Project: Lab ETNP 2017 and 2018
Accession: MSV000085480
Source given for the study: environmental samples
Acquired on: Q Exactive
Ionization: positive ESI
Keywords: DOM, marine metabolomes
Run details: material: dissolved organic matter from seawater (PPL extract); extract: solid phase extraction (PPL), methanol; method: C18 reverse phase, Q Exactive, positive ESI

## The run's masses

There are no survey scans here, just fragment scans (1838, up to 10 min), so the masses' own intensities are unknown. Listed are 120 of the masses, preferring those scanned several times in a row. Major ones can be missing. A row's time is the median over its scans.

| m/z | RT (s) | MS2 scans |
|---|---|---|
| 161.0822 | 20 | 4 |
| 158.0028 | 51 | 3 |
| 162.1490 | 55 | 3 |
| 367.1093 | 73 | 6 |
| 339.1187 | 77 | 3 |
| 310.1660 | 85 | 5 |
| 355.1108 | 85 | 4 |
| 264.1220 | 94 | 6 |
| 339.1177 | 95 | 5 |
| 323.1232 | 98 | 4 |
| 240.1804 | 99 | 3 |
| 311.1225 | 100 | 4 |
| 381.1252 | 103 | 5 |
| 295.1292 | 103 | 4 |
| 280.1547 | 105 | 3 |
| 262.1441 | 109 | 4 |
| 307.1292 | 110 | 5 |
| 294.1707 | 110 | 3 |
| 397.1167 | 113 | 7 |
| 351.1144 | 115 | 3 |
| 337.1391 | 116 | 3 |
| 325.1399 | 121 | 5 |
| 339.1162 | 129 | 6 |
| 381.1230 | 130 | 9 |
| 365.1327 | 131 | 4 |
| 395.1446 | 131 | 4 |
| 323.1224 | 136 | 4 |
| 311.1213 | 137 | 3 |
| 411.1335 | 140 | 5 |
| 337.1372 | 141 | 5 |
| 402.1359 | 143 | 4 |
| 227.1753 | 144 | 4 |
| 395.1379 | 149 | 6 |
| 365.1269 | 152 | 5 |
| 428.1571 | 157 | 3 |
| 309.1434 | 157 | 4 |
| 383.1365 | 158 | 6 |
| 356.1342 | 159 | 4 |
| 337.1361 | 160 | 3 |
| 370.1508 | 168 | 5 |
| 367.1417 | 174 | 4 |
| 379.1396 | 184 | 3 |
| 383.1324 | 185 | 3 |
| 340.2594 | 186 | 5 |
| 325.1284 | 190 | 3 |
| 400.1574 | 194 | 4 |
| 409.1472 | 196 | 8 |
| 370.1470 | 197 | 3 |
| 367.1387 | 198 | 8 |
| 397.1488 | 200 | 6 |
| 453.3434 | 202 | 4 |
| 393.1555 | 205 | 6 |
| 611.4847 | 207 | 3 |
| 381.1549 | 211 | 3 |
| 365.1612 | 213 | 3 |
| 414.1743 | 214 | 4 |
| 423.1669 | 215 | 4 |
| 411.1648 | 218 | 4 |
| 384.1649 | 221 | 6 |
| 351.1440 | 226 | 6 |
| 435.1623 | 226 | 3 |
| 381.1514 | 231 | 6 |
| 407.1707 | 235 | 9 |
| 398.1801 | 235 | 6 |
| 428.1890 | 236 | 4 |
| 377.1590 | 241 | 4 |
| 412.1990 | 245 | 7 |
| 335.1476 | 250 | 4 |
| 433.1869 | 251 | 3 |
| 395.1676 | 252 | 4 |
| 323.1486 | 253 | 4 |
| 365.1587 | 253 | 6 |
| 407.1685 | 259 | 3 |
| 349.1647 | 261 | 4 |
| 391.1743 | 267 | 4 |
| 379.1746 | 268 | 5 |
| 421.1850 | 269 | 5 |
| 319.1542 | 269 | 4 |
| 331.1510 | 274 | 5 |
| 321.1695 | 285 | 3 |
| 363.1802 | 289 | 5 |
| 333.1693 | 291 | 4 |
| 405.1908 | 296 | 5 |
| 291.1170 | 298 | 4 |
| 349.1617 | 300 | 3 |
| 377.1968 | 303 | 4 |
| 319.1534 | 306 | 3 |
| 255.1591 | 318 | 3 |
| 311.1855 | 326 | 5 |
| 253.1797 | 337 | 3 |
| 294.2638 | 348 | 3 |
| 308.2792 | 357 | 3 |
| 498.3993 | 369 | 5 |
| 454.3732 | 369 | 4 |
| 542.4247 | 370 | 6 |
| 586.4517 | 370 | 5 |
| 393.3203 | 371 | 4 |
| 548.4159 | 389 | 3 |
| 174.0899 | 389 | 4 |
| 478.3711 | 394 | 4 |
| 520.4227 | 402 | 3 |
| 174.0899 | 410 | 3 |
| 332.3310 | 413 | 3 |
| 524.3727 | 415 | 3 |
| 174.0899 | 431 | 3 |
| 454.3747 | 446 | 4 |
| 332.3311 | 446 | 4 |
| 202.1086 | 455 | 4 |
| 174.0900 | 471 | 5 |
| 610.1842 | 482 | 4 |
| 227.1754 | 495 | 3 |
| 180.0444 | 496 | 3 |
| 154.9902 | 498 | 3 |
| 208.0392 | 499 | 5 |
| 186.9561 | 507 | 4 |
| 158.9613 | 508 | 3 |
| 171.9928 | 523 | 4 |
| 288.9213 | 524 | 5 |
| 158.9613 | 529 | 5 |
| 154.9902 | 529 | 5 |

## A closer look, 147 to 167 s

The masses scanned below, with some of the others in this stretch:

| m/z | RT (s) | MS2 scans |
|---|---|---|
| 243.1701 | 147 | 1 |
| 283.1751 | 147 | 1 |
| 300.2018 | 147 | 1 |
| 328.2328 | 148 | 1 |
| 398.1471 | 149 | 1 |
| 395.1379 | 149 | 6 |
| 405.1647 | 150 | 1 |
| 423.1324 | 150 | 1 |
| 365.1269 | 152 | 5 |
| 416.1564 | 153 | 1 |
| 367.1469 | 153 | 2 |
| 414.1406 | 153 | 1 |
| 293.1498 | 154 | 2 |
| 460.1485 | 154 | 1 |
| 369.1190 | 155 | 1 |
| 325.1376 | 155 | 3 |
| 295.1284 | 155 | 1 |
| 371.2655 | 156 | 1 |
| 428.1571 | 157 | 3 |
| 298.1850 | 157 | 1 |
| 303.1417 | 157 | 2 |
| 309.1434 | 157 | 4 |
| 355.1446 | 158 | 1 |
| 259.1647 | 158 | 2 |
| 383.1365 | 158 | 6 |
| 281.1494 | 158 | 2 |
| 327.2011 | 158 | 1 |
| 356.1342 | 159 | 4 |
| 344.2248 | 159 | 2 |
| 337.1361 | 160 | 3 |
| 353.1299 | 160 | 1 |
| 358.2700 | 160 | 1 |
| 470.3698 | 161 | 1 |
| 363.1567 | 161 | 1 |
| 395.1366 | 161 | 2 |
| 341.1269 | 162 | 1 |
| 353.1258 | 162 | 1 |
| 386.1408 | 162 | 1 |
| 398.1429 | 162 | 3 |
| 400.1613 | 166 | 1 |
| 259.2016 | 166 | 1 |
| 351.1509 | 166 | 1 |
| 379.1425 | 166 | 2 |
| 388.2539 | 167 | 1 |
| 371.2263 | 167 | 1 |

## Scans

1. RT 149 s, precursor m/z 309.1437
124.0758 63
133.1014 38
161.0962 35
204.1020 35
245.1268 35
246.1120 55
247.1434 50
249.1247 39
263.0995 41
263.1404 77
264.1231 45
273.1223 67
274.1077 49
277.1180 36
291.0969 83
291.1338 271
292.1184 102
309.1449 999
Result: Composition C15H21N2O5+; not identified further. Confidence 0.99.
Assigned peaks: 124.0758 = C7H10NO+ loss of C8H11NO4; 133.1014 = C10H13+ loss of C5H8N2O5; 161.0962 = C11H13O+ loss of C4H8N2O4; 204.1020 = C12H14NO2+ loss of C3H7NO3; 246.1120 = C14H16NO3+ loss of CH5NO2; 247.1434 = C14H19N2O2+ loss of CH2O3; 264.1231 = C14H18NO4+ loss of CH3NO; 273.1223 = C15H17N2O3+ loss of 2 H2O; 274.1077 = C15H16NO4+ loss of H2O + NH3; 277.1180 = C14H17N2O4+ loss of CH4O; 291.1338 = C15H19N2O4+ loss of H2O; 292.1184 = C15H18NO5+ loss of NH3; 309.1449 = C15H21N2O5+ precursor

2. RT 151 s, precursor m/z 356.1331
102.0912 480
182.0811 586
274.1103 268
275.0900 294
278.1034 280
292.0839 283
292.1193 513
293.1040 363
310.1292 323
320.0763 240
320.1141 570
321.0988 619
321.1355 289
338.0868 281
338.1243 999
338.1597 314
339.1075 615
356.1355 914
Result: Composition C16H22NO8+; not identified further. Confidence 0.99.
Assigned peaks: 102.0912 = C5H12NO+; 182.0811 = C9H12NO3+ loss of C7H10O5; 278.1034 = C14H16NO5+ loss of C2H6O3; 292.1193 = C15H18NO5+ loss of CH2O2 + H2O; 310.1292 = C15H20NO6+ loss of CH2O2; 320.1141 = C16H18NO6+ loss of 2 H2O; 338.1243 = C16H20NO7+ loss of H2O; 339.1075 = C16H19O8+ loss of NH3; 356.1355 = C16H22NO8+ precursor

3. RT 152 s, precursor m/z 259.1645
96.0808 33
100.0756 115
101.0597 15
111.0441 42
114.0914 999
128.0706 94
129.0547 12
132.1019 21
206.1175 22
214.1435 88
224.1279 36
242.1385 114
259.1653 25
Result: C12H23N2O4+; most likely C12H22N2O4 as [M+H]+. No structure assigned. Confidence 0.98. Likely class: Fatty Acyls.
Possible structures for C12H22N2O4 [M+H]+ (probability): NC(=O)CCCCC(=O)NCCCCCC(=O)O (in silico) 0.11; other 0.89
Assigned peaks: 100.0756 = C5H10NO+ loss of C7H13NO3; 111.0441 = C6H7O2+ loss of C6H16N2O2; 114.0914 = C6H12NO+ loss of C6H11NO3; 128.0706 = C6H10NO2+ loss of C6H13NO2; 214.1435 = C11H20NO3+ loss of CH3NO; 242.1385 = C12H20NO4+ loss of NH3; 259.1653 = C12H23N2O4+ precursor

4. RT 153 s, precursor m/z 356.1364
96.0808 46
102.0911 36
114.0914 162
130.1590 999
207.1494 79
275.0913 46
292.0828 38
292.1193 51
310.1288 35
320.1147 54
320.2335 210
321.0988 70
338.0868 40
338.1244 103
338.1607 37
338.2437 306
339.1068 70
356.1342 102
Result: Small ions: 130.1590 C8H20N+, 114.0914 C6H12NO+.

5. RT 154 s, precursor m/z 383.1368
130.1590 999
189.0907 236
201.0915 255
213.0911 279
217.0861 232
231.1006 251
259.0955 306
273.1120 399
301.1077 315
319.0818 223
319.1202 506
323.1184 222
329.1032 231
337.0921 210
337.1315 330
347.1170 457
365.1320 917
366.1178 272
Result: Losses from the precursor: 2 H2O to 347.1170, CH2O2 to 337.1315, CH2O2 + H2O to 319.1202. Small ions: 130.1590 C8H20N+.

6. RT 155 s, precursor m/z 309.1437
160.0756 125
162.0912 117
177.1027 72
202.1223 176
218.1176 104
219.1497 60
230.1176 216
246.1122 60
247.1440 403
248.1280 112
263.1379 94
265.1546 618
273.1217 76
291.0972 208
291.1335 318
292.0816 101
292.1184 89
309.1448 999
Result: Composition C15H21N2O5+; not identified further. Confidence 1.00.
Assigned peaks: 160.0756 = C10H10NO+ loss of C5H11NO4; 162.0912 = C10H12NO+ loss of C5H9NO4; 177.1027 = C10H13N2O+ loss of C5H8O4; 202.1223 = C13H16NO+ loss of C2H5NO4; 218.1176 = C13H16NO2+ loss of C2H5NO3; 219.1497 = C13H19N2O+ loss of C2H2O4; 230.1176 = C14H16NO2+ loss of CH5NO3; 246.1122 = C14H16NO3+ loss of CH5NO2; 247.1440 = C14H19N2O2+ loss of CH2O3; 248.1280 = C14H18NO3+ loss of CH3NO2; 263.1379 = C14H19N2O3+ loss of CH2O2; 265.1546 = C14H21N2O3+ loss of CO2; 291.1335 = C15H19N2O4+ loss of H2O; 292.1184 = C15H18NO5+ loss of NH3; 309.1448 = C15H21N2O5+ precursor

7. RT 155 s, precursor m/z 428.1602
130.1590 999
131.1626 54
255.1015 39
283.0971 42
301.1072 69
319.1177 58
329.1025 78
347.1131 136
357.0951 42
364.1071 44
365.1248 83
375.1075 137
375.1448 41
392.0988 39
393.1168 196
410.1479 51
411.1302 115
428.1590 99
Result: Small ions: 130.1590 C8H20N+. Candidate ion formulas, none certain: C16H32NO8P2+, score 0.11.

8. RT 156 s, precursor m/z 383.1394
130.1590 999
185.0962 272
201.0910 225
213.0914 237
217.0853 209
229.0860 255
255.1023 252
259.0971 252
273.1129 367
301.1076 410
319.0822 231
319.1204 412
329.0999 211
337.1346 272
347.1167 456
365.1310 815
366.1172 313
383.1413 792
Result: Probably not a sample metabolite as such: calcium adduct ion, CaC12H29N3O6S+. Confidence 0.73.

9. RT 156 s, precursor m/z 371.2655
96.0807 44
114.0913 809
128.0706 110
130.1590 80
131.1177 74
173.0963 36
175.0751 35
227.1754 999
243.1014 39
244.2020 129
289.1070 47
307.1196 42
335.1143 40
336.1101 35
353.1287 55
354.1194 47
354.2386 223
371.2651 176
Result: C18H35N4O4+; most likely C18H34N4O4 as [M+H]+. No structure assigned. Confidence 0.93. Likely class: Fatty Acyls.
Possible structures for C18H34N4O4 [M+H]+ (probability): NC(=O)CCCCCNC(=O)CCCCCNC(=O)CCCCC(N)=O (in silico) 0.22; other 0.78
Assigned peaks: 96.0807 = C6H10N+; 114.0913 = C6H12NO+; 128.0706 = C6H10NO2+; 130.1590 = C8H20N+; 131.1177 = C6H15N2O+; 227.1754 = C12H23N2O2+ loss of C6H12N2O2; 244.2020 = C12H26N3O2+ loss of C6H9NO2; 354.2386 = C18H32N3O4+ loss of NH3; 371.2651 = C18H35N4O4+ precursor

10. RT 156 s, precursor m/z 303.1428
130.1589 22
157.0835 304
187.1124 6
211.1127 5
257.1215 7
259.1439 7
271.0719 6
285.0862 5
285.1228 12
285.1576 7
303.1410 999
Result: C12H24NaO7+; most likely C12H24O7 as [M+Na]+. No structure assigned. This ion alone may not settle the call. Confidence 0.73.
Assigned peaks: 157.0835 = C6H14NaO3+ loss of C6H10O4; 303.1410 = C12H24NaO7+ precursor

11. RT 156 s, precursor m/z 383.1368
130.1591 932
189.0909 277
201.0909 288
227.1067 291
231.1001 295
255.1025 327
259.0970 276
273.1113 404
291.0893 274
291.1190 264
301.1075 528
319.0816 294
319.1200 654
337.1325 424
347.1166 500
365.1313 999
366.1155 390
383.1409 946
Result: Losses from the precursor: 2 H2O to 347.1166, CH2O2 to 337.1325, CH2O2 + H2O to 319.1200. Small ions: 130.1591 C8H20N+.

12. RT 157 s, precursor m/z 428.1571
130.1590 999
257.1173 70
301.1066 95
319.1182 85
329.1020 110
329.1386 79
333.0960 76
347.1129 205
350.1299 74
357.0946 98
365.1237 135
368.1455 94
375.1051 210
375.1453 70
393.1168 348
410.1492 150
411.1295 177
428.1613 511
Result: Losses from the precursor: NH3 to 411.1295. Small ions: 130.1590 C8H20N+.

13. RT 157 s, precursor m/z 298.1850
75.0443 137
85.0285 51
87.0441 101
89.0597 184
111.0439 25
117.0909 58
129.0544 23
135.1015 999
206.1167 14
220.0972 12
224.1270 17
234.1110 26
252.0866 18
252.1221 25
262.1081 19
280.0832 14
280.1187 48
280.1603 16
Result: C12H28NO7+; most likely C12H24O7 as [M+NH4]+. No structure assigned. Confidence 0.98.
Assigned peaks: 75.0443 = C3H7O2+; 85.0285 = C4H5O2+; 87.0441 = C4H7O2+; 89.0597 = C4H9O2+; 117.0909 = C6H13O2+ loss of C6H15NO5; 135.1015 = C6H15O3+ loss of C6H13NO4

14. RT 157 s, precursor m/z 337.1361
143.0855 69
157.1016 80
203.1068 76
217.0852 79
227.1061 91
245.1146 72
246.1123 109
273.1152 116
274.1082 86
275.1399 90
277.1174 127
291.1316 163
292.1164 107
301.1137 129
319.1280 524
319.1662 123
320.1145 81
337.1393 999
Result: Losses from the precursor: CH2O2 to 291.1316. Small ions: 157.1016 C12H13+, 143.0855 C11H11+.

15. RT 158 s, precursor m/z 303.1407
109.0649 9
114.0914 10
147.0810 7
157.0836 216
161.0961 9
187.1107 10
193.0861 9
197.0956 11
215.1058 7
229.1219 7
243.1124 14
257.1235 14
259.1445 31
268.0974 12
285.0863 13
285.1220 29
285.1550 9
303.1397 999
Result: C12H24NaO7+; most likely C12H24O7 as [M+Na]+. No structure assigned. This ion alone may not settle the call. Confidence 0.91.
Assigned peaks: 157.0836 = C6H14NaO3+ loss of C6H10O4; 161.0961 = C11H13O+; 193.0861 = C11H13O3+; 303.1397 = C12H24NaO7+ precursor

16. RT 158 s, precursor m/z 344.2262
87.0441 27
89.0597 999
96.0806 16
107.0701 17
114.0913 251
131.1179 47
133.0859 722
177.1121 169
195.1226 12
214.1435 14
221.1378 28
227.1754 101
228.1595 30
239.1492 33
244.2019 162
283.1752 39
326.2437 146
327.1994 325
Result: Composition C14H34NO8+; not identified further. Confidence 1.00. Likely class: Organooxygen compounds.
Assigned peaks: 89.0597 = C4H9O2+; 133.0859 = C6H13O3+; 177.1121 = C8H17O4+

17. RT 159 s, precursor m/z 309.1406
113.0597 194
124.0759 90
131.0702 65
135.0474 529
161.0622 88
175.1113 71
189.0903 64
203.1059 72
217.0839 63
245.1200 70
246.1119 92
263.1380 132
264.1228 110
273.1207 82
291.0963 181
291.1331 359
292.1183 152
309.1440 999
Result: Losses from the precursor: 2 H2O to 273.1207. Small ions: 131.0702 C6H11O3+, 124.0759 C7H10NO+, 113.0597 C6H9O2+.

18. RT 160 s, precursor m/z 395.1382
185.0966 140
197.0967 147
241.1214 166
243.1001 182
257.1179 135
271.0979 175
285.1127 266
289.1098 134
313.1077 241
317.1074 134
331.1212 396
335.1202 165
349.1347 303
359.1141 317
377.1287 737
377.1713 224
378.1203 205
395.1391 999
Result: Formula only (level 4): ion C15H17F2N8O3+; adduct uncertain.
Assigned peaks: 285.1127 = C13H12FN7+•; 313.1077 = C14H12FN7O+•; 317.1074 = C13H11F2N8+ loss of C2H6O3; 331.1212 = C14H13F2N8+ loss of CH2O2 + H2O; 359.1141 = C15H14FN7O3+•; 377.1287 = C15H15F2N8O2+ loss of H2O; 395.1391 = C15H17F2N8O3+ precursor

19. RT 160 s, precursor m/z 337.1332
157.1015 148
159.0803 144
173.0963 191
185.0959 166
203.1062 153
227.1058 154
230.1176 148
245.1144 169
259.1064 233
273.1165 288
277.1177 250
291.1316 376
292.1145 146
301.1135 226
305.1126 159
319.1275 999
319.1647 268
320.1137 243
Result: Losses from the precursor: CH2O2 + H2O to 273.1165. Small ions: 157.1015 C12H13+.

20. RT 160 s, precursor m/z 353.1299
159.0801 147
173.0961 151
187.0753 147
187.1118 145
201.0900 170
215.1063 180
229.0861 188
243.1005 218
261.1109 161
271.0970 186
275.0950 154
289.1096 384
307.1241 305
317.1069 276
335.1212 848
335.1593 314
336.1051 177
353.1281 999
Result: Probably not a sample metabolite as such: calcium adduct ion, CaC16H26N2O2Cl+. Confidence 0.68.

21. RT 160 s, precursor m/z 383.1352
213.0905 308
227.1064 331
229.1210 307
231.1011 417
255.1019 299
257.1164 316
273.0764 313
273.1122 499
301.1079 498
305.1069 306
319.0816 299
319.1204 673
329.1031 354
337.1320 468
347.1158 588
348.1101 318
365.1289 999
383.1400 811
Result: Losses from the precursor: 3 H2O to 329.1031, CH2O2 + H2O to 319.1204.

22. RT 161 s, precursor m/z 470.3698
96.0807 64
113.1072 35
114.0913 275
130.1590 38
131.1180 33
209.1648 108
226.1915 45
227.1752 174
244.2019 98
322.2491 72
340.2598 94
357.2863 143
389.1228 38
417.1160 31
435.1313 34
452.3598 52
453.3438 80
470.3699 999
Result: Composition C24H48N5O4+; not identified further. Confidence 0.98.
Assigned peaks: 96.0807 = C6H10N+; 113.1072 = C6H13N2+; 114.0913 = C6H12NO+; 130.1590 = C8H20N+; 131.1180 = C6H15N2O+; 209.1648 = C12H21N2O+; 226.1915 = C12H24N3O+; 227.1752 = C12H23N2O2+; 244.2019 = C12H26N3O2+; 322.2491 = C18H32N3O2+ loss of C6H16N2O2; 340.2598 = C18H34N3O3+ loss of C6H14N2O; 357.2863 = C18H37N4O3+ loss of C6H11NO; 452.3598 = C24H46N5O3+ loss of H2O; 453.3438 = C24H45N4O4+ loss of NH3; 470.3699 = C24H48N5O4+ precursor

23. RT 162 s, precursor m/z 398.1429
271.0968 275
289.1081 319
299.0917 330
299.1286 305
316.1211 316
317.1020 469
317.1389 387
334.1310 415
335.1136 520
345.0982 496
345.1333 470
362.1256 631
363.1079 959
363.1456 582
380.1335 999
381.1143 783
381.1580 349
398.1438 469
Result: Composition C18H24NO9+; not identified further. Confidence 0.95.
Assigned peaks: 271.0968 = C16H15O4+; 289.1081 = C16H17O5+ loss of C2H7NO4; 299.0917 = C17H15O5+; 317.1020 = C17H17O6+; 335.1136 = C17H19O7+ loss of CH5NO2; 345.0982 = C18H17O7+ loss of 2 H2O + NH3; 363.1079 = C18H19O8+ loss of H2O + NH3; 380.1335 = C18H22NO8+ loss of H2O; 398.1438 = C18H24NO9+ precursor

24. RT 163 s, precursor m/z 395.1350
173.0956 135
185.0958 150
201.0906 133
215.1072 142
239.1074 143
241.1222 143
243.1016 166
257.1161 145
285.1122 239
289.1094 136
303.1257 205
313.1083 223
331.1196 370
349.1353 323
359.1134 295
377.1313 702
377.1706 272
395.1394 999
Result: Losses from the precursor: 2 H2O to 359.1134, CH2O2 + H2O to 331.1196.

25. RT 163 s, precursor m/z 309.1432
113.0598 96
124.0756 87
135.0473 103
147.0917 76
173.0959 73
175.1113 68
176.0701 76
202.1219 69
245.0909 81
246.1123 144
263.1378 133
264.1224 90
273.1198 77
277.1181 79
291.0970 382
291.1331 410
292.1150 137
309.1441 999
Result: Composition C15H21N2O5+; not identified further. Confidence 0.99.
Assigned peaks: 113.0598 = C6H9O2+ loss of C9H12N2O3; 124.0756 = C7H10NO+ loss of C8H11NO4; 147.0917 = C9H11N2+ loss of C6H10O5; 173.0959 = C12H13O+ loss of C3H8N2O4; 175.1113 = C12H15O+ loss of C3H6N2O4; 176.0701 = C10H10NO2+ loss of C5H11NO3; 202.1219 = C13H16NO+ loss of C2H5NO4; 246.1123 = C14H16NO3+ loss of CH5NO2; 264.1224 = C14H18NO4+ loss of CH3NO; 277.1181 = C14H17N2O4+ loss of CH4O; 291.1331 = C15H19N2O4+ loss of H2O; 309.1441 = C15H21N2O5+ precursor

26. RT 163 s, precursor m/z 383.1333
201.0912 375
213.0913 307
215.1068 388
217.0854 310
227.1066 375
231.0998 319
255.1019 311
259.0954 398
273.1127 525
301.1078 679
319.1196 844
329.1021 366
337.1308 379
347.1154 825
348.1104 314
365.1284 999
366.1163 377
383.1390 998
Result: Losses from the precursor: 3 H2O to 329.1021.

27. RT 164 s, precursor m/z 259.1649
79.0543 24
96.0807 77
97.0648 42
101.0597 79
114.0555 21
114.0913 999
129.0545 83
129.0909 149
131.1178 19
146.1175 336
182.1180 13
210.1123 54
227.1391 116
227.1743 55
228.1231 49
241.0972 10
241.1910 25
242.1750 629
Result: C12H23N2O4+; most likely C12H22N2O4 as [M+H]+. No structure assigned. Confidence 0.96.
Assigned peaks: 96.0807 = C6H10N+ loss of C6H13NO4; 97.0648 = C6H9O+ loss of C6H14N2O3; 101.0597 = C5H9O2+ loss of C7H14N2O2; 114.0913 = C6H12NO+ loss of C6H11NO3; 129.0545 = C6H9O3+ loss of C6H14N2O; 129.0909 = C7H13O2+ loss of C5H10N2O2; 146.1175 = C7H16NO2+ loss of C5H7NO2; 210.1123 = C11H16NO3+; 227.1391 = C11H19N2O3+ loss of CH4O; 228.1231 = C11H18NO4+ loss of CH5N

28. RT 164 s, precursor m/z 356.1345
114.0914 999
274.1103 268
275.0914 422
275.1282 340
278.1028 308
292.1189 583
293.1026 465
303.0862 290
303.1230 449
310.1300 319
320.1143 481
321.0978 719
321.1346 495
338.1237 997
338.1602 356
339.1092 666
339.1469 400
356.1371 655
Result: Losses from the precursor: NH3 to 339.1092, H2O to 338.1237, H2O + NH3 to 321.0978, CH2O2 + H2O to 292.1189. Candidate ion formulas, none certain: C16H22NO8+, score 0.86. Assuming C16H22NO8+: assigned product ions: 338.1237 C16H20NO7+, 321.0978 C16H17O7+, 320.1143 C16H18NO6+, 303.0862 C16H15O6+, 293.1026 C15H17O6+, 292.1189 C15H18NO5+, 278.1028 C14H16NO5+, 275.0914 C15H15O5+, 114.0914 C6H12NO+.

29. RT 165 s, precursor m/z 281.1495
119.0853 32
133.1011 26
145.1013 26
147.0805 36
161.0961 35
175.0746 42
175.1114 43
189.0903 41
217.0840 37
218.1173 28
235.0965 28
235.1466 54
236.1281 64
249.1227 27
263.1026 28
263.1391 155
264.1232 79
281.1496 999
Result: Composition C14H21N2O4+; not identified further. Confidence 0.99.
Assigned peaks: 119.0853 = C9H11+ loss of C5H10N2O4; 133.1011 = C10H13+ loss of C4H8N2O4; 145.1013 = C11H13+ loss of C3H8N2O4; 147.0805 = C10H11O+ loss of C4H10N2O3; 161.0961 = C11H13O+ loss of C3H8N2O3; 175.0746 = C11H11O2+ loss of C3H10N2O2; 175.1114 = C12H15O+ loss of C2H6N2O3; 189.0903 = C12H13O2+ loss of C2H8N2O2; 218.1173 = C13H16NO2+ loss of CH5NO2; 235.0965 = C13H15O4+ loss of CH6N2; 236.1281 = C13H18NO3+ loss of CH3NO; 249.1227 = C13H17N2O3+ loss of CH4O; 263.1391 = C14H19N2O3+ loss of H2O; 264.1232 = C14H18NO4+ loss of NH3; 281.1496 = C14H21N2O4+ precursor

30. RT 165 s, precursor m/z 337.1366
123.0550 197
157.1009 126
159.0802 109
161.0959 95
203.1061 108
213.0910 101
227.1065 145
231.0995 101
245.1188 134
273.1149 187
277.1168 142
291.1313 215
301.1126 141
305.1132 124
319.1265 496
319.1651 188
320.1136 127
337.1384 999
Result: Losses from the precursor: H2O to 319.1265, CH2O2 to 291.1313, C2H4O2 to 277.1168. Small ions: 157.1009 C12H13+, 123.0550 C6H7N2O+. Candidate ion formulas, none certain: C14H22N2NaO6+, score 0.21.

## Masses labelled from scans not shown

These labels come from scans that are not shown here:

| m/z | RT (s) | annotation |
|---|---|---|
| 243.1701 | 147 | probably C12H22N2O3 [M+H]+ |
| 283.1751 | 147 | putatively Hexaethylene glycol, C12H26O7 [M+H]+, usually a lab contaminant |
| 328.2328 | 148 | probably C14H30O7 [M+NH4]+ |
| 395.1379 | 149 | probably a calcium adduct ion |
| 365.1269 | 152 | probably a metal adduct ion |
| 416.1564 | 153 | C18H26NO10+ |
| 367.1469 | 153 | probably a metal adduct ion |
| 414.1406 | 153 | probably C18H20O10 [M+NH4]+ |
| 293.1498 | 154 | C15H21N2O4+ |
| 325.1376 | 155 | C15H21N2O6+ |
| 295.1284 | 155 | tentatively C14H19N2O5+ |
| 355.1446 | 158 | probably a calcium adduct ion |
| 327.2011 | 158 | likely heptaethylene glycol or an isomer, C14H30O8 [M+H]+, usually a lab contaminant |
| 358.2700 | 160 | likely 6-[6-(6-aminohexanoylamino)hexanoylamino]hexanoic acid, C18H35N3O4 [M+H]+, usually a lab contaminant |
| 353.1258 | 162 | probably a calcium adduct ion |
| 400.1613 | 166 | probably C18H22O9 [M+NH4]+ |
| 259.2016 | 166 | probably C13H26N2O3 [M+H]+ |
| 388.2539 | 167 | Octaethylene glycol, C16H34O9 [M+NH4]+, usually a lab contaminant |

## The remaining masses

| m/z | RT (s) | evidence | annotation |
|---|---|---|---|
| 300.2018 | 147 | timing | probably [M+NH4]+ of the molecule that gives 283.1751 (putatively Hexaethylene glycol), usually a lab contaminant |
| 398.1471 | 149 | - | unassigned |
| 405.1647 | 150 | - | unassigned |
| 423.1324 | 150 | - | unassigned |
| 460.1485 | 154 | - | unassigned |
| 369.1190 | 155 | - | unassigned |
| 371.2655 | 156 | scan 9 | probably C18H34N4O4 [M+H]+ |
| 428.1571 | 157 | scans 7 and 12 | unassigned |
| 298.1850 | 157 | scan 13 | probably C12H24O7 [M+NH4]+ |
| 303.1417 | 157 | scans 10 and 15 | probably C12H24O7 [M+Na]+ |
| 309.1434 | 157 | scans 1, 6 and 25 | C15H21N2O5+ |
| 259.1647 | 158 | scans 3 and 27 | probably C12H22N2O4 [M+H]+ |
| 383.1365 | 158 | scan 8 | probably a calcium adduct ion |
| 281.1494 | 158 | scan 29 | C14H21N2O4+ |
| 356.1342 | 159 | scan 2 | C16H22NO8+ |
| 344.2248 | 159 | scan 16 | C14H34NO8+ |
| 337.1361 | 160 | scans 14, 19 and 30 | unassigned |
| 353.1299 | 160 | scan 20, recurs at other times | probably a calcium adduct ion (perhaps background, or a peak's tail) |
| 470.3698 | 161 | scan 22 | C24H48N5O4+ |
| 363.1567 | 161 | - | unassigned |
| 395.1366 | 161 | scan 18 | C15H17F2N8O3+ |
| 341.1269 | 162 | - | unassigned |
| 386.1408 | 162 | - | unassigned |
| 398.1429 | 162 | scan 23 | C18H24NO9+ |
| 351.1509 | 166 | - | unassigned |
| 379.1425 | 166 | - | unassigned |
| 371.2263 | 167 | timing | probably [M+H]+ of the molecule that gives 388.2539 (Octaethylene glycol), usually a lab contaminant |

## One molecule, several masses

- At 147 s, 2 masses probably come from one molecule, putatively Hexaethylene glycol (C12H26O7), usually a lab contaminant: 283.1751 [M+H]+ and 300.2018 [M+NH4]+.
- At 167 s, 2 masses probably come from one molecule, Octaethylene glycol (C16H34O9), usually a lab contaminant: 388.2539 [M+NH4]+ and 371.2263 [M+H]+.